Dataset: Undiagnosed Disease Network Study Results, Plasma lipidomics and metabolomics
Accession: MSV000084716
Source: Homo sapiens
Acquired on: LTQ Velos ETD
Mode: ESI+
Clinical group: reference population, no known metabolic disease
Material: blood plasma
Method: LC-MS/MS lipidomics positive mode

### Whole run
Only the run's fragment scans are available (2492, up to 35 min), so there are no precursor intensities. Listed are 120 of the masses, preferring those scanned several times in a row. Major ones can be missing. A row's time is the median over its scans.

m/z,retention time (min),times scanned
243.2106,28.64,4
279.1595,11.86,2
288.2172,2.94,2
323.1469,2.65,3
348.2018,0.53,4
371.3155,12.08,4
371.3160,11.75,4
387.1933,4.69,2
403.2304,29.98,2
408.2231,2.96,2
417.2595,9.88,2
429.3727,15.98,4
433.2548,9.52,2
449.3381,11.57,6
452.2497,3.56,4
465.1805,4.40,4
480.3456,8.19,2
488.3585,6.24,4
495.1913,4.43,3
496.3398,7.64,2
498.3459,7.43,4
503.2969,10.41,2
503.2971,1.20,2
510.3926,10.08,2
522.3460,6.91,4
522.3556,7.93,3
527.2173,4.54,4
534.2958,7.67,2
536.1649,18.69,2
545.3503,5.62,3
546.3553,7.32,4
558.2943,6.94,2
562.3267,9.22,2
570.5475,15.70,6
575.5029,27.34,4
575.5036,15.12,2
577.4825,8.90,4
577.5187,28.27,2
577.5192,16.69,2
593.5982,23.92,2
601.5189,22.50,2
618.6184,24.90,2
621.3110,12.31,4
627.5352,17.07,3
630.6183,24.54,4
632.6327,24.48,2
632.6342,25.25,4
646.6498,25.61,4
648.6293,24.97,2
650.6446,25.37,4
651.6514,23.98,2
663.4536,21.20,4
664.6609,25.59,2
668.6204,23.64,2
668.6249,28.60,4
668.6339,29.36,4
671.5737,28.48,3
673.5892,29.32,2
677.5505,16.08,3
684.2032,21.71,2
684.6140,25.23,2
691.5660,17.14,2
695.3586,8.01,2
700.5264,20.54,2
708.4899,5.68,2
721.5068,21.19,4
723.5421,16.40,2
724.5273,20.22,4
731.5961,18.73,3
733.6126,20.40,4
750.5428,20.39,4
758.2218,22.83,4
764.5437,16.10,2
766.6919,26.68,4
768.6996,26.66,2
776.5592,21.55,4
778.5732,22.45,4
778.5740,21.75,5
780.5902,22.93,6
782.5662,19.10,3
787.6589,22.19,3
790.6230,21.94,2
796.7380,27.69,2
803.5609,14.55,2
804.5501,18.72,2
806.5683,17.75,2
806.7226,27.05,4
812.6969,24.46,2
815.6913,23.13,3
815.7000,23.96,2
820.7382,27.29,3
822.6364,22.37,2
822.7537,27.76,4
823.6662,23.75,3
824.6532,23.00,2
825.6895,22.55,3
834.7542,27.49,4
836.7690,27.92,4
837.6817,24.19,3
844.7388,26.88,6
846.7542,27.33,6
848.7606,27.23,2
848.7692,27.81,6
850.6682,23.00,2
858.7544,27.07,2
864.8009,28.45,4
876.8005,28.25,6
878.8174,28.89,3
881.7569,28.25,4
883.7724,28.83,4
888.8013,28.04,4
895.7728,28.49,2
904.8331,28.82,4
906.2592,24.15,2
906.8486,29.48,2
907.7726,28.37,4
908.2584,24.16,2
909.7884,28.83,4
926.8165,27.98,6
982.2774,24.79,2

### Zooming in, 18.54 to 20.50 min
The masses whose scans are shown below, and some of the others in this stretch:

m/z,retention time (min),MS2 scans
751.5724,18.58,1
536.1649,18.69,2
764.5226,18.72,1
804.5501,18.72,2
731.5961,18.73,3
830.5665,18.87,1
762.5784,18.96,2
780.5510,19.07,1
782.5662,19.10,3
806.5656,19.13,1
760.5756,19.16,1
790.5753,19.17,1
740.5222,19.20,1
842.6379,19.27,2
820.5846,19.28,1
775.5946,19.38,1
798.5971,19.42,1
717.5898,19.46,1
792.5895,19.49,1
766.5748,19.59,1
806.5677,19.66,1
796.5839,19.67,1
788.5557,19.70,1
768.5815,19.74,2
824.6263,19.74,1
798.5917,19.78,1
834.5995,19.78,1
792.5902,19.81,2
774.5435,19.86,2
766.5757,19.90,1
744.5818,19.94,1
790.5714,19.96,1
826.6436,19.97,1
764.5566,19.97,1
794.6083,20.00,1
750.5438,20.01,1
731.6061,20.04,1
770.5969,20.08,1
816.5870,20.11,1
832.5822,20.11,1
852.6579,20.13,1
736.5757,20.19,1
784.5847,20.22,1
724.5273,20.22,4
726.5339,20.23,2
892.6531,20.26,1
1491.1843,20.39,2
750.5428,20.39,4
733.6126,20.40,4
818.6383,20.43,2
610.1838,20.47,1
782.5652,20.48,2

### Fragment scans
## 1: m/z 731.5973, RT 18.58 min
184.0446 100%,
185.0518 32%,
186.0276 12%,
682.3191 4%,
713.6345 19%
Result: Tentatively the lipid SM 36:2;O2 (C41H81N2O6P, [M+H]+). The selected precursor is its M+2 isotope peak.

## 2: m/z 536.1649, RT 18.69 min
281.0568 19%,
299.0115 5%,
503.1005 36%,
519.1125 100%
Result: Likely siloxane background ion. This scan alone may not settle the call.

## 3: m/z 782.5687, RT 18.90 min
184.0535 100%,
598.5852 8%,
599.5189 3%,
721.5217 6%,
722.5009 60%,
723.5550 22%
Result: Tentative composition C44H81NO8P+. This scan alone may not settle the call.

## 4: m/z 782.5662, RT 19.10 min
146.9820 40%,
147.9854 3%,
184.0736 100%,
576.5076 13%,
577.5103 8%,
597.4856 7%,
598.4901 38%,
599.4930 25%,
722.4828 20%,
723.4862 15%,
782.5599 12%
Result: Tentative composition C42H82NNaO8P+. Class: Glycerophospholipids.
Peak formulas, by exact mass: 146.9820 C2H5NaO4P+; 782.5599 precursor

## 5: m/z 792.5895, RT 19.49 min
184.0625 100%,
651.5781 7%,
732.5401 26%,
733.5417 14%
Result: Tentative composition C46H83NO7P+. Much of the strong signal is not assigned to this ion.

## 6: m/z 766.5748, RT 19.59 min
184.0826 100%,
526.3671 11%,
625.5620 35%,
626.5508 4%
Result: Tentative composition C44H81NO7P+. This scan alone may not settle the call.

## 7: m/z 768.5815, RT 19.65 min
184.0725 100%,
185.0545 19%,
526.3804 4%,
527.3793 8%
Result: Tentative composition C44H81NO7P+. The selected precursor is its M+2 isotope peak.

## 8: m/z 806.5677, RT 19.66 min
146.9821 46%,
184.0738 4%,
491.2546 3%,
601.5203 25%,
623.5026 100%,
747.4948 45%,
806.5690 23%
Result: Tentative composition C44H82NNaO8P+. Class: Glycerophospholipids. This scan alone may not settle the call.
Peak formulas, by exact mass: 146.9821 C2H5NaO4P+; 601.5203 C39H69O4+; 747.4948 C41H73NaO8P+ (C3H9N lost); 806.5690 precursor

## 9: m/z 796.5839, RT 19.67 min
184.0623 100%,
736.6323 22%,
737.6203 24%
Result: Tentative composition C45H83NO8P+. Much of the strong signal is not assigned to this ion.

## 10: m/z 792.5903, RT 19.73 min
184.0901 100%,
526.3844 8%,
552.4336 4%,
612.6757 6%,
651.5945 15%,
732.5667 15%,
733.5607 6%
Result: Tentative composition C46H83NO7P+. This scan alone may not settle the call.

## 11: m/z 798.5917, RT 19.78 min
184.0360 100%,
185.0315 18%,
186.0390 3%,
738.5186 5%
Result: Tentatively the lipid PE 40:4 (C45H82NO8P, [M+H]+). The selected precursor is its M+2 isotope peak.

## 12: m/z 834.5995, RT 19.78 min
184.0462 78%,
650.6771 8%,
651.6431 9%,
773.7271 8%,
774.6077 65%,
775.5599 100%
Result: Tentative composition C48H85NO8P+. This scan alone may not settle the call.

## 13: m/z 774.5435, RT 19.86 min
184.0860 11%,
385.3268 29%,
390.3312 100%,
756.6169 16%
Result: Tentative composition C45H77NO7P+. This scan alone may not settle the call.

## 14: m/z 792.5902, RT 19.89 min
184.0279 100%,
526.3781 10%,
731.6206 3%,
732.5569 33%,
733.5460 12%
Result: Tentative composition C46H83NO7P+.
Peak formulas, by exact mass: 184.0279 C8H9O3P+•

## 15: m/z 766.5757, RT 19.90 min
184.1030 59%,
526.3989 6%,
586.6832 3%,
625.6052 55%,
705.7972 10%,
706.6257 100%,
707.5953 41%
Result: Tentative composition C44H81NO7P+. This scan alone may not settle the call. Much of the strong signal is not assigned to this ion.

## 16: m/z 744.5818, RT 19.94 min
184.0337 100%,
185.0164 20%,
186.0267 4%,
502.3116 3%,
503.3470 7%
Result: Tentative composition C42H81NO7P+. The selected precursor is its M+2 isotope peak.

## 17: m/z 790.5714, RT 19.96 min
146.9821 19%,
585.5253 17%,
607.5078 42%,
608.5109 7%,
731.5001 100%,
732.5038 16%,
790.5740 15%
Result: C44H82NNaO7P+; most likely C44H82NO7P as [M+Na]+. No structure assigned. Class: Glycerophospholipids.
Peak formulas, by exact mass: 146.9821 C2H5NaO4P+; 585.5253 C39H69O3+; 731.5001 C41H73NaO7P+ (C3H9N lost); 790.5740 precursor

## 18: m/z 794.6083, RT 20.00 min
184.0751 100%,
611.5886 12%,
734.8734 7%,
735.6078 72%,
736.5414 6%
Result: Likely the lipid PC O-38:5 (C46H84NO7P, [M+H]+).
Peak formulas, by exact mass: 184.0751 C12H10NO+; 735.6078 C45H84O5P+ (CHNO2 lost)

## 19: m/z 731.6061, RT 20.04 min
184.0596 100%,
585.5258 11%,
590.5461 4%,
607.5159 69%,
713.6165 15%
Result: Composition C41H84N2O6P+; not identified further. This scan alone may not settle the call.

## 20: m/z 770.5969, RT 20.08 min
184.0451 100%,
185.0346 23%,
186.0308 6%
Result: Tentative composition C44H83NO7P+. The selected precursor is its M+2 isotope peak.

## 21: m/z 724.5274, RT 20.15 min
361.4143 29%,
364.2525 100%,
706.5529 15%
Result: Likely the lipid PE 36:3 (C41H76NO8P, [M+H-H2O]+).

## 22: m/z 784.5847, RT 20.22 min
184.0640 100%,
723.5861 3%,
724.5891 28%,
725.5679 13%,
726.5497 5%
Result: Tentative composition C44H83NO8P+. This scan alone may not settle the call.

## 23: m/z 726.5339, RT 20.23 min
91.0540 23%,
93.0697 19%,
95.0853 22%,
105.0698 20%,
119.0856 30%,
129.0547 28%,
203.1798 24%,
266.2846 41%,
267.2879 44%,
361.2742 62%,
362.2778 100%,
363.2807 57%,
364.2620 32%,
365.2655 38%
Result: Tentative composition C41H75NO7P+. The selected precursor is its M+2 isotope peak.

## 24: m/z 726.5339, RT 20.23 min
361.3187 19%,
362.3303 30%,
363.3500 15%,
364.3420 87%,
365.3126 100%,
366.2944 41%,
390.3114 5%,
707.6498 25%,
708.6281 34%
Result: Tentative composition C41H75NO7P+. The selected precursor is its M+2 isotope peak.

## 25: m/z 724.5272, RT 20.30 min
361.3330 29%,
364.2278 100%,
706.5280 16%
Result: Tentative composition C41H75NO7P+. Class: Glycerophospholipids. This scan alone may not settle the call.
Peak formulas, by exact mass: 361.3330 C21H45O4+; 364.2278 C24H30NO2+

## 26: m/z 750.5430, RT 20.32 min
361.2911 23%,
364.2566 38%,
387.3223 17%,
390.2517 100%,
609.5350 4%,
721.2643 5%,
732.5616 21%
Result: Tentative composition C43H77NO7P+. This scan alone may not settle the call.
Peak formulas, by exact mass: 609.5350 C38H74O3P+

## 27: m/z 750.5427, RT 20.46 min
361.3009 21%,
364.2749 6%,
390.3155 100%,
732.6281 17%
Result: Tentatively the lipid PE 38:4 (C43H78NO8P, [M+H-H2O]+).
Peak formulas, by exact mass: 390.3155 C28H40N+

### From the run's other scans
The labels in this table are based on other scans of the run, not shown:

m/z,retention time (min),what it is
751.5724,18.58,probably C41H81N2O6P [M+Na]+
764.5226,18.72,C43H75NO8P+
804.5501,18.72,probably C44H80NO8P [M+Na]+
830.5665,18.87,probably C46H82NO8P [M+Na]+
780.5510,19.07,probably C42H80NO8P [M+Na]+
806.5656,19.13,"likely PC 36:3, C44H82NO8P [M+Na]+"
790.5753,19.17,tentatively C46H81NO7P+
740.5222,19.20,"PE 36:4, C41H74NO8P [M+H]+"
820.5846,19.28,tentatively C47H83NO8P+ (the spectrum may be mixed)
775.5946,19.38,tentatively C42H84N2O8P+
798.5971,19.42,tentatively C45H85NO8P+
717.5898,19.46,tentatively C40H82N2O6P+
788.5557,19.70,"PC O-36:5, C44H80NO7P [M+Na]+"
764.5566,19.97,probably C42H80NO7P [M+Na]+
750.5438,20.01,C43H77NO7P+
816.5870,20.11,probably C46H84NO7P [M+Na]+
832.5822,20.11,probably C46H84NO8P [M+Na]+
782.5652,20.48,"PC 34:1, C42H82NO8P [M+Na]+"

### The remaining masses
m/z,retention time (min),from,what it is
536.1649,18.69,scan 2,probably a siloxane background ion
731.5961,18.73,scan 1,perhaps an isotope peak of C41H82N2O6P+
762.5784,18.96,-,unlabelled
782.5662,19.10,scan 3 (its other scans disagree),tentatively C44H81NO8P+
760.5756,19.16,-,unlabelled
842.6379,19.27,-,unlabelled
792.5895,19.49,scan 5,tentatively C46H83NO7P+ (the spectrum may be mixed)
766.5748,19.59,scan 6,tentatively C44H81NO7P+
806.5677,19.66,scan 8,tentatively C44H82NNaO8P+
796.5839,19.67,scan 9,tentatively C45H83NO8P+ (the spectrum may be mixed)
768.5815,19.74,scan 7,perhaps an isotope peak of C44H81NO7P+
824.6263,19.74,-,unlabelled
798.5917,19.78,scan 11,perhaps an isotope peak of C45H83NO8P+
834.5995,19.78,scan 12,tentatively C48H85NO8P+
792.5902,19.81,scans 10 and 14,tentatively C46H83NO7P+
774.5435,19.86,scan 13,tentatively C45H77NO7P+
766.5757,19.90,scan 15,tentatively C44H81NO7P+ (the spectrum may be mixed)
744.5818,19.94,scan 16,perhaps an isotope peak of C42H81NO7P+
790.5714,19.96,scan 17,probably C44H82NO7P [M+Na]+
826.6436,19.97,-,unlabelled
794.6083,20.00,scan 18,"likely PC O-38:5, C46H84NO7P [M+H]+"
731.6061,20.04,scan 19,probably C41H84N2O6P+
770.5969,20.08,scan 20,perhaps an isotope peak of C44H83NO7P+
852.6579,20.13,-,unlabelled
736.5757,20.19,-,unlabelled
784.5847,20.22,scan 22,tentatively C44H83NO8P+
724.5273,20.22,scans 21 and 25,"likely PE 36:3, C41H76NO8P [M+H-H2O]+"
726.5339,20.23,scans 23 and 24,perhaps an isotope peak of C41H75NO7P+
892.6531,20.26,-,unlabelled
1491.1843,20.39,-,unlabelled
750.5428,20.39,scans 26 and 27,"tentatively PE 38:4, C43H78NO8P [M+H-H2O]+"
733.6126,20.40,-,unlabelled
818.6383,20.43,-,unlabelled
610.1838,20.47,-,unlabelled